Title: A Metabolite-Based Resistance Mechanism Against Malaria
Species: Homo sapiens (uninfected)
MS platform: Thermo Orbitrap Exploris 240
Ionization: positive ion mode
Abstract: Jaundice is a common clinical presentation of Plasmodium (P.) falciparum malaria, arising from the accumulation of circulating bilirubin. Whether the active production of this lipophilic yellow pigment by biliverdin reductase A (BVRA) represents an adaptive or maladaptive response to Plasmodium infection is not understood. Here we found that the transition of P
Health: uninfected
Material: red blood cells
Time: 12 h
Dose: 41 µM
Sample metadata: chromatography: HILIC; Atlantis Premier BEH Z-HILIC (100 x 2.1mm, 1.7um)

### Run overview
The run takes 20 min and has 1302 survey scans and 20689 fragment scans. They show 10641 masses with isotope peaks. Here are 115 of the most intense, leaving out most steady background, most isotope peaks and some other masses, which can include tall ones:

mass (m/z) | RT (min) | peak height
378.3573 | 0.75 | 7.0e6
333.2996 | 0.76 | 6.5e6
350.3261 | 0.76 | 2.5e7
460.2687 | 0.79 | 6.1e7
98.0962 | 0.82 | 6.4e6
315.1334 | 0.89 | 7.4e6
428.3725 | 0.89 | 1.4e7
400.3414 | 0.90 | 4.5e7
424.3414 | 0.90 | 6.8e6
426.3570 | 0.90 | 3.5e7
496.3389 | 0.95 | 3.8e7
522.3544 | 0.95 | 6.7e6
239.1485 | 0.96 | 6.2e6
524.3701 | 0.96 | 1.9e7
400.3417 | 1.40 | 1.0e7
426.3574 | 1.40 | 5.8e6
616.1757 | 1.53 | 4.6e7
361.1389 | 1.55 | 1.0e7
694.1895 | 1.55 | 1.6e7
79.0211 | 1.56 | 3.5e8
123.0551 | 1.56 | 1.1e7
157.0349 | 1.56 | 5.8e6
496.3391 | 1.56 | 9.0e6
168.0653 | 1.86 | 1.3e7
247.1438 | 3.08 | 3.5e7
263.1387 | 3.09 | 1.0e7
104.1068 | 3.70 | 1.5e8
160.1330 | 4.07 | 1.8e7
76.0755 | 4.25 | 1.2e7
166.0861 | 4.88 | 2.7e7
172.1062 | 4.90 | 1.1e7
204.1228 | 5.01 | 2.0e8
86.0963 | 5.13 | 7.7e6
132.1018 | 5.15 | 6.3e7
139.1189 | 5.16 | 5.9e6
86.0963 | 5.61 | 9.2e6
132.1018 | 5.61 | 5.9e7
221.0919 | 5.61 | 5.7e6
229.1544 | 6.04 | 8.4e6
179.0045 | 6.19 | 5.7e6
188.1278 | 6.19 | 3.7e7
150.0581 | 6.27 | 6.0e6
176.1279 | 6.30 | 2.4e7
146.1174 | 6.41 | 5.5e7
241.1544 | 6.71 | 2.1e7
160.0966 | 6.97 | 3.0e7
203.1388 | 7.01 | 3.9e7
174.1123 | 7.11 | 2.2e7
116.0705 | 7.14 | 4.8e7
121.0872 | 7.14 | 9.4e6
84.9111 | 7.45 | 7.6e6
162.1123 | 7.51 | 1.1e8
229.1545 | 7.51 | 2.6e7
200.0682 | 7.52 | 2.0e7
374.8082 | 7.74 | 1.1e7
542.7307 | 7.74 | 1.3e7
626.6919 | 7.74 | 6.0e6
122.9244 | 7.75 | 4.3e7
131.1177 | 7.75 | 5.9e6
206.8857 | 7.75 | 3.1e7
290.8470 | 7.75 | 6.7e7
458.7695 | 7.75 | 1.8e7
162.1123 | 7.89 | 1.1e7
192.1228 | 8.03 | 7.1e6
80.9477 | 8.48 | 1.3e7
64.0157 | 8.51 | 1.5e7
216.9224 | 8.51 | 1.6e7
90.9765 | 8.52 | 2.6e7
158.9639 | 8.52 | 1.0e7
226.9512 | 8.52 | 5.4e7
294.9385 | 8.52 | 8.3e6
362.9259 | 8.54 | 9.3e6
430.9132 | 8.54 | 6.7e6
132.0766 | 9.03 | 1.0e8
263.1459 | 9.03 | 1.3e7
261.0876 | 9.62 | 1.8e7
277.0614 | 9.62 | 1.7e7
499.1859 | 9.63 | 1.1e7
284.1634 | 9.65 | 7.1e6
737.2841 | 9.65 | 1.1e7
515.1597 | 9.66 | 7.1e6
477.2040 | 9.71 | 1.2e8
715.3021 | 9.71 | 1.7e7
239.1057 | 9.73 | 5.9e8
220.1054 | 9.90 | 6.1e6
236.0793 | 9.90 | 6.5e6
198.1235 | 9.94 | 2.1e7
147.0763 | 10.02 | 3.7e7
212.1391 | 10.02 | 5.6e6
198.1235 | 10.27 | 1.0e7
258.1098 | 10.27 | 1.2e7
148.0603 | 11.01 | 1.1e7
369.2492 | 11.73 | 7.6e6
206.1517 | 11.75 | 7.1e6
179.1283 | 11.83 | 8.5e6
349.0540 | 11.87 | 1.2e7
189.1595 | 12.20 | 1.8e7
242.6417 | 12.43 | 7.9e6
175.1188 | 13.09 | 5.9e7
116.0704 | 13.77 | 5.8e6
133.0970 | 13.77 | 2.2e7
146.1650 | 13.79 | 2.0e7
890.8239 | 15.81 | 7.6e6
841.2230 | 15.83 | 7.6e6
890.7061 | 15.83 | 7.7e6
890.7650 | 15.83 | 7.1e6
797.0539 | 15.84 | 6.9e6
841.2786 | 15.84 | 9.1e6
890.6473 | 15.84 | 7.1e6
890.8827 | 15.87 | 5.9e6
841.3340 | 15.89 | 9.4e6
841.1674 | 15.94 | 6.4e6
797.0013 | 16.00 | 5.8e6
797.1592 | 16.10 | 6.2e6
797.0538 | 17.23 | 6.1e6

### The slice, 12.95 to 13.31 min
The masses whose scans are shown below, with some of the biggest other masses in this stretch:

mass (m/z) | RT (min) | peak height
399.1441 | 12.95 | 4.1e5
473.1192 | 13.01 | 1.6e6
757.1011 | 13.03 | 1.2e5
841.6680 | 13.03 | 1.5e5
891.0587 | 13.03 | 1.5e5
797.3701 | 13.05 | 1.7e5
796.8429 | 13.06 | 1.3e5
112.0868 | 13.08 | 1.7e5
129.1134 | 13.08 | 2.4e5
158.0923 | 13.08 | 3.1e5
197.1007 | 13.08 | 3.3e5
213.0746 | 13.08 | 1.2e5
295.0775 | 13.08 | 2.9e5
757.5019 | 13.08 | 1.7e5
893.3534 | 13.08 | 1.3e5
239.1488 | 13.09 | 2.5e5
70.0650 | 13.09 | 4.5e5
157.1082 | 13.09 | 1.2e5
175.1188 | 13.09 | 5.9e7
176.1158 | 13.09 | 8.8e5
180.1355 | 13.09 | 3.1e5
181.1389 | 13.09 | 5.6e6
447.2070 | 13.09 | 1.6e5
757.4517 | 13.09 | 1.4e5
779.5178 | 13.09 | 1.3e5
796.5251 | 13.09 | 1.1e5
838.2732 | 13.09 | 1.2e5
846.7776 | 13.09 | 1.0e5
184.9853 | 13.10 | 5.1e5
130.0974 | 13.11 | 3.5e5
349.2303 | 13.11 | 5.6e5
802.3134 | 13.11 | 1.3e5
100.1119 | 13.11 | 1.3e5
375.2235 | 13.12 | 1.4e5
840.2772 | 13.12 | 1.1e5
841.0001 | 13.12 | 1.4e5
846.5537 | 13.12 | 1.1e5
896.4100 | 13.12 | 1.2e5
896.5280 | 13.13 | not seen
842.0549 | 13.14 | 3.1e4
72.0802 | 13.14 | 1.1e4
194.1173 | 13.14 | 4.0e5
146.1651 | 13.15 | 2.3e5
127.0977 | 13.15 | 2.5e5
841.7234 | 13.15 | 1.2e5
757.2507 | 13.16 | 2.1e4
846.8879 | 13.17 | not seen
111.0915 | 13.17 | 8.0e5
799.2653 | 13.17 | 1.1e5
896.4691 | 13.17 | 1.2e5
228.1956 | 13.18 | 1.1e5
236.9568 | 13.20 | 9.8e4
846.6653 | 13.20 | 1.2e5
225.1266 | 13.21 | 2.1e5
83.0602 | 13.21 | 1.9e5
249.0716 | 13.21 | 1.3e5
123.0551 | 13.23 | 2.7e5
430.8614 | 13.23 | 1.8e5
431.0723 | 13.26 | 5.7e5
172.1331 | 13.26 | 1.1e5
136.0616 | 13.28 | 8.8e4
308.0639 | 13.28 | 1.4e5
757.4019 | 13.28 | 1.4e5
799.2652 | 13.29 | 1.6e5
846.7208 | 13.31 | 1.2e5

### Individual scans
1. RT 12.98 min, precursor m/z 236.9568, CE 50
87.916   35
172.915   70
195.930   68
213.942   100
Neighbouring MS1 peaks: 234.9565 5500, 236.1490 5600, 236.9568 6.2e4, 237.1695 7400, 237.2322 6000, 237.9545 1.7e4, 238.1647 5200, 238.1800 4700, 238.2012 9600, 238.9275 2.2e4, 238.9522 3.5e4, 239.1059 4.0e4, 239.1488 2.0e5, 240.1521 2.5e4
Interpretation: Reads as inorganic or metal-containing ion. Confidence 0.80.

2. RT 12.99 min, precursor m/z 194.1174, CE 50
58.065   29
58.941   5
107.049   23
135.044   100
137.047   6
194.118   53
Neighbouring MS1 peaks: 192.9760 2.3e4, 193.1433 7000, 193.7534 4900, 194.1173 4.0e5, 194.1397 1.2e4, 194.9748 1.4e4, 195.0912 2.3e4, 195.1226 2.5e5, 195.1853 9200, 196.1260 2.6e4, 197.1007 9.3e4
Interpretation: Losses from the precursor: C3H9N to 135.044. By mass alone: 107.049 C7H7O+, 58.065 C3H8N+. Formula: undetermined. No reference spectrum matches.

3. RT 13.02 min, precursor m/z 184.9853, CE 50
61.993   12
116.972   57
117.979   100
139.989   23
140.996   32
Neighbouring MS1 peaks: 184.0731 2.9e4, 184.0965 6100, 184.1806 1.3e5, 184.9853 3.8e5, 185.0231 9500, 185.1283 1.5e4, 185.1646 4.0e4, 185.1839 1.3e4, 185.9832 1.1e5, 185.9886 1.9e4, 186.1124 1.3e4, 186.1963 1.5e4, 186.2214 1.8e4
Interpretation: Reads as inorganic or metal-containing ion. This scan alone may not settle the call. Confidence 0.78.

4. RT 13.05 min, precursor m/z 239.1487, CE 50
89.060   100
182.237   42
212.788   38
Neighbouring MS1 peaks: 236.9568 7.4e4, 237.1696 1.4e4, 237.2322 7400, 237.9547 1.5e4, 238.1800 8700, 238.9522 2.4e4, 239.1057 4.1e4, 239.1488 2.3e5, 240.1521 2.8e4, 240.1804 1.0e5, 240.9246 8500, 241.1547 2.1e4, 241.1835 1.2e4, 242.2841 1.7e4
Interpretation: Tentatively pentaethylene glycol, OCCOCCOCCOCCOCCO (C10H22O6, [M+H]+). Confidence 0.52.
Candidates for C10H22O6 [M+H]+, with the chance of each:
- 0.52 pentaethylene glycol, OCCOCCOCCOCCOCCO
- 0.48 something else

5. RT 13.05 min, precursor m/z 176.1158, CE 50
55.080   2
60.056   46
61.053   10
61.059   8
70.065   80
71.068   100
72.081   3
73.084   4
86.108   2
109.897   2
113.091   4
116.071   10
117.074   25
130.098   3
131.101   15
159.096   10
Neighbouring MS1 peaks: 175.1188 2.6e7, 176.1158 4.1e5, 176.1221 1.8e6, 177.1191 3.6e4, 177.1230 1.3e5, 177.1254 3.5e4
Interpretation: By mass alone: 116.071 C5H10NO2+, 70.065 C4H8N+. Commonly read as 70.065 (proline immonium), though other structures fit. Formula: undetermined. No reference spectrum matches. The spectrum may be mixed.

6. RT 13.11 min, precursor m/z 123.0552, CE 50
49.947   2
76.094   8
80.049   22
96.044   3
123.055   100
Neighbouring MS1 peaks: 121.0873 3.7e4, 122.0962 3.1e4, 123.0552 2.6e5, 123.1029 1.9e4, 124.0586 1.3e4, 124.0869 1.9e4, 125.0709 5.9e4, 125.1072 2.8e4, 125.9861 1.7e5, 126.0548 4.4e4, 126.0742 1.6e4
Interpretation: Ion C6H7N2O+, likely [M+H]+ of C6H6N2O; structure open. Confidence 0.97.

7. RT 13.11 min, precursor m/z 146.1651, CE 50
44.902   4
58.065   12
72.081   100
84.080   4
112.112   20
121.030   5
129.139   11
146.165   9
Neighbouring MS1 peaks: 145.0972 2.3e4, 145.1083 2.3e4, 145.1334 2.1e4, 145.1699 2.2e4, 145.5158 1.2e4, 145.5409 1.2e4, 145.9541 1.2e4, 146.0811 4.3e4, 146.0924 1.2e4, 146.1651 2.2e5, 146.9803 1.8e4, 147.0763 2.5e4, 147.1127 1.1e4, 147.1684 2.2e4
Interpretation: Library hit: spermidine; C7H19N3; [M+H]+; NCCCCNCCCN. Regioisomers cannot be ruled out by MS2. Compound class: Organonitrogen compounds.

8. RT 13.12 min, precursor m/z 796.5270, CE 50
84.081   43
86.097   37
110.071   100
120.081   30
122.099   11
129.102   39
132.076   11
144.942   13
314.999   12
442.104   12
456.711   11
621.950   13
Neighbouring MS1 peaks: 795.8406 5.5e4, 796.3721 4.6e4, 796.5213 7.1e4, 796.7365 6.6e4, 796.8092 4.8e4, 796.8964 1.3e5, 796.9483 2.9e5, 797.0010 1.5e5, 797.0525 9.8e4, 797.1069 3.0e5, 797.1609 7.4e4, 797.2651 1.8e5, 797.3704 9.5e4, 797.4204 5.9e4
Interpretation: By mass alone: 129.102 C6H13N2O+, 120.081 C8H10N+, 110.071 C5H8N3+, 86.097 C5H12N+, 84.081 C5H10N+. Commonly read as 120.081 (phenylalanine immonium), 110.071 (histidine immonium), 86.097 (leucine or isoleucine immonium), though other structures fit. Formula: undetermined. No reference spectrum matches. The spectrum may be mixed.

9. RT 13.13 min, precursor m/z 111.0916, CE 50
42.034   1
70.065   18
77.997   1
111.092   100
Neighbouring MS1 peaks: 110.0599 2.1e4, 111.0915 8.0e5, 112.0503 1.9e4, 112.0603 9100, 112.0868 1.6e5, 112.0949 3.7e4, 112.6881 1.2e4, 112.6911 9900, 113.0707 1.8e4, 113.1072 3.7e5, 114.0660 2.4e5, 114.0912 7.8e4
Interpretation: Composition C6H11N2+; not identified further. Confidence 0.99.

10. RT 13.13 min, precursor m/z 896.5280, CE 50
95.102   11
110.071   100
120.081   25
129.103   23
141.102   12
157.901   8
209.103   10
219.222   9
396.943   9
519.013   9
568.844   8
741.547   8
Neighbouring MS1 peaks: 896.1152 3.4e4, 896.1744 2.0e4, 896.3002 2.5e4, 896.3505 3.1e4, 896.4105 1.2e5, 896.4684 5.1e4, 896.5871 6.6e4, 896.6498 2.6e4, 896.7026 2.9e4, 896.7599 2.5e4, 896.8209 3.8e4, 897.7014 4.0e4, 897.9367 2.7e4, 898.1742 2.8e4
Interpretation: By mass alone: 141.102 C7H13N2O+, 110.071 C5H8N3+. Commonly read as 110.071 (histidine immonium), though other structures fit. Formula: undetermined. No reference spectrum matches.

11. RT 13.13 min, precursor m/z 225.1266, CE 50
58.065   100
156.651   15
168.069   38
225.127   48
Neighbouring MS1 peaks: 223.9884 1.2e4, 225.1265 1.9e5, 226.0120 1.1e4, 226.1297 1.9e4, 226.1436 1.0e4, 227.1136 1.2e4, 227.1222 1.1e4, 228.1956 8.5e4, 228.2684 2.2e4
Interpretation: Composition C8H21N2O3S+; not identified further. Confidence 0.99.

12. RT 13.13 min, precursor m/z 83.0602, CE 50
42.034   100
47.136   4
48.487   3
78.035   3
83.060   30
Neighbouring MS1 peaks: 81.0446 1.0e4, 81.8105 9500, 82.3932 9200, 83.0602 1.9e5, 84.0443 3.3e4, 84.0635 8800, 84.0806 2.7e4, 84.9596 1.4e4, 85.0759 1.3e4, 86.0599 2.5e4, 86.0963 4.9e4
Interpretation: Composition C4H7N2+; not identified further. This scan alone may not settle the call. Confidence 0.98.

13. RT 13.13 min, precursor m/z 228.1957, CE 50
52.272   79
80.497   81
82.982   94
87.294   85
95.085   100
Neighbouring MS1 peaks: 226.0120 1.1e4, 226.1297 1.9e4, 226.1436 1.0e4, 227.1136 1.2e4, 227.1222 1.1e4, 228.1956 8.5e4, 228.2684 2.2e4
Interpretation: Composition C13H26NO2+; not identified further. This scan alone may not settle the call. Much of the strong signal is not assigned to this ion.

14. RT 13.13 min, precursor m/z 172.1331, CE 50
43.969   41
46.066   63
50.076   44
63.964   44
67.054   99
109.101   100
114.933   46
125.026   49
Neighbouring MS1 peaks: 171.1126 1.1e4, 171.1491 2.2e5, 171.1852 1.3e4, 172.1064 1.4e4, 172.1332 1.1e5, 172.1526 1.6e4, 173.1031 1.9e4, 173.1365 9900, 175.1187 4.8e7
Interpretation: Ion C9H18NO2+, likely [M+H]+ of C9H17NO2; structure open. Confidence 0.74.
Candidates for C9H17NO2 [M+H]+, with the chance of each:
- 0.34 gabapentin, NCC1(CC(=O)O)CCCCC1
- 0.66 something else

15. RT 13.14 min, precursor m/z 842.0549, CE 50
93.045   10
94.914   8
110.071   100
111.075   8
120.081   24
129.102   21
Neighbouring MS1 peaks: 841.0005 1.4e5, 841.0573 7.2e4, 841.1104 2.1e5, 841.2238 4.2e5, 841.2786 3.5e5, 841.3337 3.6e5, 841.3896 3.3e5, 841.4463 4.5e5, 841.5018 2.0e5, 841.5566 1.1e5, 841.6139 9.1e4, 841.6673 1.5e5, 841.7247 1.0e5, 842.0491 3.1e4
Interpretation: By mass alone: 129.102 C6H13N2O+, 120.081 C8H10N+, 110.071 C5H8N3+, 93.045 C5H5N2+. Commonly read as 120.081 (phenylalanine immonium), 110.071 (histidine immonium), though other structures fit. Formula: undetermined. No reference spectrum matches. The spectrum may be mixed.

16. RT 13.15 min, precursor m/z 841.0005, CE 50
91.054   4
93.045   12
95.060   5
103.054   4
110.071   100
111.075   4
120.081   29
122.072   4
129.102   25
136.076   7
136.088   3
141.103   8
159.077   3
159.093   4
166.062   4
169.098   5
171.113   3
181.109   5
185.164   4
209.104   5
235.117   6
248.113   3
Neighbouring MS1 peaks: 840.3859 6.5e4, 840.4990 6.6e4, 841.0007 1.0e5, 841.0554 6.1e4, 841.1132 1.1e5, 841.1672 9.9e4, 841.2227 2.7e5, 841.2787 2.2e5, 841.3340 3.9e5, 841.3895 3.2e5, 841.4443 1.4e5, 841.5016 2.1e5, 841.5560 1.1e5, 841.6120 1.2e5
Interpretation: By mass alone: 136.076 C8H10NO+, 129.102 C6H13N2O+, 120.081 C8H10N+, 110.071 C5H8N3+, 93.045 C5H5N2+. Commonly read as 120.081 (phenylalanine immonium), 110.071 (histidine immonium), though other structures fit. Formula: undetermined. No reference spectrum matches. The spectrum may be mixed.

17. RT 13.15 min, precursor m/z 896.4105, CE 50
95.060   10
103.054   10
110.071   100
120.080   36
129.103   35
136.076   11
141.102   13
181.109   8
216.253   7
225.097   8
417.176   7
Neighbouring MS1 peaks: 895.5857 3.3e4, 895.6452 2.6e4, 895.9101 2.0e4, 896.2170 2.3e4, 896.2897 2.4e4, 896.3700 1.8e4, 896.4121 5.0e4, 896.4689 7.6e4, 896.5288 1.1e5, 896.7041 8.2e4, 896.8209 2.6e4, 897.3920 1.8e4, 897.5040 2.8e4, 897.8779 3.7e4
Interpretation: By mass alone: 141.102 C7H13N2O+, 136.076 C8H10NO+, 129.103 C6H13N2O+, 120.080 C8H10N+, 110.071 C5H8N3+. Commonly read as 120.080 (phenylalanine immonium), 110.071 (histidine immonium), though other structures fit. Formula: undetermined. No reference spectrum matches. The spectrum may be mixed.

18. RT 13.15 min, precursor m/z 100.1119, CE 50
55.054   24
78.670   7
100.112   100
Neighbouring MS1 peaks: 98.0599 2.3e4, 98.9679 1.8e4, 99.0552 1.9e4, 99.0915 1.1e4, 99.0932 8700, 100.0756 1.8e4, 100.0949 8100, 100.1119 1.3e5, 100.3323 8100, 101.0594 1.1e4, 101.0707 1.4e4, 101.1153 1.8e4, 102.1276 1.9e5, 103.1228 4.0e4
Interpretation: Losses from the precursor: C2H7N to 55.054. Composition C6H14N+; not identified further. This scan alone may not settle the call. Confidence 0.98.

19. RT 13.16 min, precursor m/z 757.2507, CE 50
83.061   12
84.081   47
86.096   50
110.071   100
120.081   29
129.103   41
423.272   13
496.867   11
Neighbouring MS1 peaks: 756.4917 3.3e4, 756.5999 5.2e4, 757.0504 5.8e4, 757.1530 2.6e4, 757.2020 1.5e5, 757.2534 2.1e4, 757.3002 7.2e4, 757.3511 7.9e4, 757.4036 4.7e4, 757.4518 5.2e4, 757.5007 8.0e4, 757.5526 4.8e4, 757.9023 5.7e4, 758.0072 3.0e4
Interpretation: By mass alone: 129.103 C6H13N2O+, 120.081 C8H10N+, 110.071 C5H8N3+, 86.096 C5H12N+, 84.081 C5H10N+. Commonly read as 120.081 (phenylalanine immonium), 110.071 (histidine immonium), 86.096 (leucine or isoleucine immonium), though other structures fit. Formula: undetermined. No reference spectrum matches. The spectrum may be mixed.

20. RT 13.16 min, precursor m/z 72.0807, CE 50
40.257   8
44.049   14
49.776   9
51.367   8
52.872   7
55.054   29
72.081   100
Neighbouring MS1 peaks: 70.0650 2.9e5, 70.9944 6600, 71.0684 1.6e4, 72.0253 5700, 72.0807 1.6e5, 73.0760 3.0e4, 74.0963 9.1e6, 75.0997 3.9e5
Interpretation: Losses from the precursor: NH3 to 55.054, C2H4 to 44.049. Ion C4H10N+, likely [M+H]+ of C4H9N; structure open. Confidence 0.88.
Candidates for C4H9N [M+H]+, with the chance of each:
- 0.18 Pyrrolidine, C1CCNC1
- 0.03 butan-1-imine, CCCC=N
- 0.79 something else

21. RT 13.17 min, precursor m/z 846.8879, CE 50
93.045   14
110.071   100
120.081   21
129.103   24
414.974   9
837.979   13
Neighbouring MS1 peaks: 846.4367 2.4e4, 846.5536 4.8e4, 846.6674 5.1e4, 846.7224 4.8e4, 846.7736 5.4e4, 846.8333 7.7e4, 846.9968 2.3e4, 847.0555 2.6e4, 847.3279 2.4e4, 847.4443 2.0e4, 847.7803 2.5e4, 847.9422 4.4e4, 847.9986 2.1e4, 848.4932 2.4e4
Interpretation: By mass alone: 120.081 C8H10N+, 110.071 C5H8N3+, 93.045 C5H5N2+. Commonly read as 120.081 (phenylalanine immonium), 110.071 (histidine immonium), though other structures fit. Formula: undetermined. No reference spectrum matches.

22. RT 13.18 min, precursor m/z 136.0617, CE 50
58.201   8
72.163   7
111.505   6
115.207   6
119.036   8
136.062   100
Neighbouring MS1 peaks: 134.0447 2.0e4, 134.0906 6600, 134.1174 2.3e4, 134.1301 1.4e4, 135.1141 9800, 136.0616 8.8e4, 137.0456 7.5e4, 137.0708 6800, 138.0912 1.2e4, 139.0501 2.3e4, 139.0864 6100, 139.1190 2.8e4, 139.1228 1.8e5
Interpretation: Losses from the precursor: NH3 to 119.036. Composition C5H6N5+; not identified further. This scan alone may not settle the call.

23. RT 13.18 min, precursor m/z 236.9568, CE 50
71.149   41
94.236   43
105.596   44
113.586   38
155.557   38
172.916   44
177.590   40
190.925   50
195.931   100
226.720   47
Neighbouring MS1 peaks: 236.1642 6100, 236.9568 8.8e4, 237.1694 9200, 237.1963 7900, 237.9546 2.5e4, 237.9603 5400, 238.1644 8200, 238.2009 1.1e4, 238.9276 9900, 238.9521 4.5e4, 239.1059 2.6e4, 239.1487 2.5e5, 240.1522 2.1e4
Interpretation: Reads as inorganic or metal-containing ion. Confidence 0.80.

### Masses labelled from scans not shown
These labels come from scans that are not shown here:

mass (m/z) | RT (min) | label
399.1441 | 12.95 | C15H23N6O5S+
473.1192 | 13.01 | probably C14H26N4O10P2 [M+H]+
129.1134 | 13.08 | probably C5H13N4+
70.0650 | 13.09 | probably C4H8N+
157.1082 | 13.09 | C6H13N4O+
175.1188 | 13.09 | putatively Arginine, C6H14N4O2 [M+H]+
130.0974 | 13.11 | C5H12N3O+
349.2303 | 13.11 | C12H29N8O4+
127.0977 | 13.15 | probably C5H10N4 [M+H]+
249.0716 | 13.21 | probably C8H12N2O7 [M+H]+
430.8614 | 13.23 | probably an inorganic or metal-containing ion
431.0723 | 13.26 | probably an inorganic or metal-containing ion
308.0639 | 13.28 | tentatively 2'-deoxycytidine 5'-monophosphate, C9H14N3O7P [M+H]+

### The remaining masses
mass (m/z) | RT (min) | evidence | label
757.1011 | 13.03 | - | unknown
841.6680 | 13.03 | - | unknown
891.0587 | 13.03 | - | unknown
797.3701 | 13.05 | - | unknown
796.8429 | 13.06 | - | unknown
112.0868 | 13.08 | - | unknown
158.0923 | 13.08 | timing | probably [M+H-NH3]+ of the molecule that gives 175.1188 (putatively Arginine)
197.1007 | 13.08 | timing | probably [M+Na]+ of the molecule that gives 175.1188 (putatively Arginine)
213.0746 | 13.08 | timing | probably [M+K]+ of the molecule that gives 175.1188 (putatively Arginine)
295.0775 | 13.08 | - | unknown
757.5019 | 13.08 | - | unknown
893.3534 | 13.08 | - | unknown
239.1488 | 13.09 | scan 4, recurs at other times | tentatively pentaethylene glycol, C10H22O6 [M+H]+, usually a lab contaminant (perhaps background, or a peak's tail)
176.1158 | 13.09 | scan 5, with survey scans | probably an isotope peak of 175.1188
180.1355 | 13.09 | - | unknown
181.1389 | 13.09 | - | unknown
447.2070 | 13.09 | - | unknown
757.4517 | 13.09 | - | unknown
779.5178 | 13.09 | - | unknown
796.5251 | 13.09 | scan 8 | unknown
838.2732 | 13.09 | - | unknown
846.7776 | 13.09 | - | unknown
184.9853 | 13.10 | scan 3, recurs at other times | probably an inorganic or metal-containing ion (perhaps background, or a peak's tail)
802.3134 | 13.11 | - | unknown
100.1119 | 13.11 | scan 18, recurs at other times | probably C6H14N+ (perhaps background, or a peak's tail)
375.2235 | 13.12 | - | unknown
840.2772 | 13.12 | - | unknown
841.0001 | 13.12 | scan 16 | unknown
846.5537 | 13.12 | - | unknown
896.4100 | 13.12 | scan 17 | unknown
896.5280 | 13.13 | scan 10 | unknown
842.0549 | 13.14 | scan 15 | unknown
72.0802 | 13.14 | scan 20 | probably C4H9N [M+H]+
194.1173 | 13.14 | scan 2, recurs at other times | unknown (perhaps background, or a peak's tail)
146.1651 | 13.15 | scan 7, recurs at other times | putatively spermidine, C7H19N3 [M+H]+ (perhaps background, or a peak's tail)
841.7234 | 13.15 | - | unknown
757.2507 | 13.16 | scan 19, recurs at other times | unknown (perhaps background, or a peak's tail)
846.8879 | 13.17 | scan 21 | unknown
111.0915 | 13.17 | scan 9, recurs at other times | C6H11N2+ (perhaps background, or a peak's tail)
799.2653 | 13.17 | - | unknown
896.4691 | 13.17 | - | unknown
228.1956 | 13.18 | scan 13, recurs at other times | probably C13H26NO2+ (the spectrum may be mixed) (perhaps background, or a peak's tail)
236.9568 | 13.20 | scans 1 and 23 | probably an inorganic or metal-containing ion
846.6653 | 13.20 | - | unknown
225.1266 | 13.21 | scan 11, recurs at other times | C8H21N2O3S+ (perhaps background, or a peak's tail)
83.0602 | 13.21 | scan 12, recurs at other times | probably C4H7N2+ (perhaps background, or a peak's tail)
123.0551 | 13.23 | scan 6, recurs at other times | probably C6H6N2O [M+H]+ (perhaps background, or a peak's tail)
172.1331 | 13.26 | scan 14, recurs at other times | probably C9H17NO2 [M+H]+ (perhaps background, or a peak's tail)
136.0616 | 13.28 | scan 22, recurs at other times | probably C5H6N5+ (perhaps background, or a peak's tail)
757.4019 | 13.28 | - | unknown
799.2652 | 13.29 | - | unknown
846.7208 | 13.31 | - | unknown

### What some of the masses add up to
- At 13.09 min, 4 masses probably come from one molecule, putatively Arginine (C6H14N4O2): 175.1188 [M+H]+, 197.1007 [M+Na]+, 213.0746 [M+K]+ and 158.0923 [M+H-NH3]+.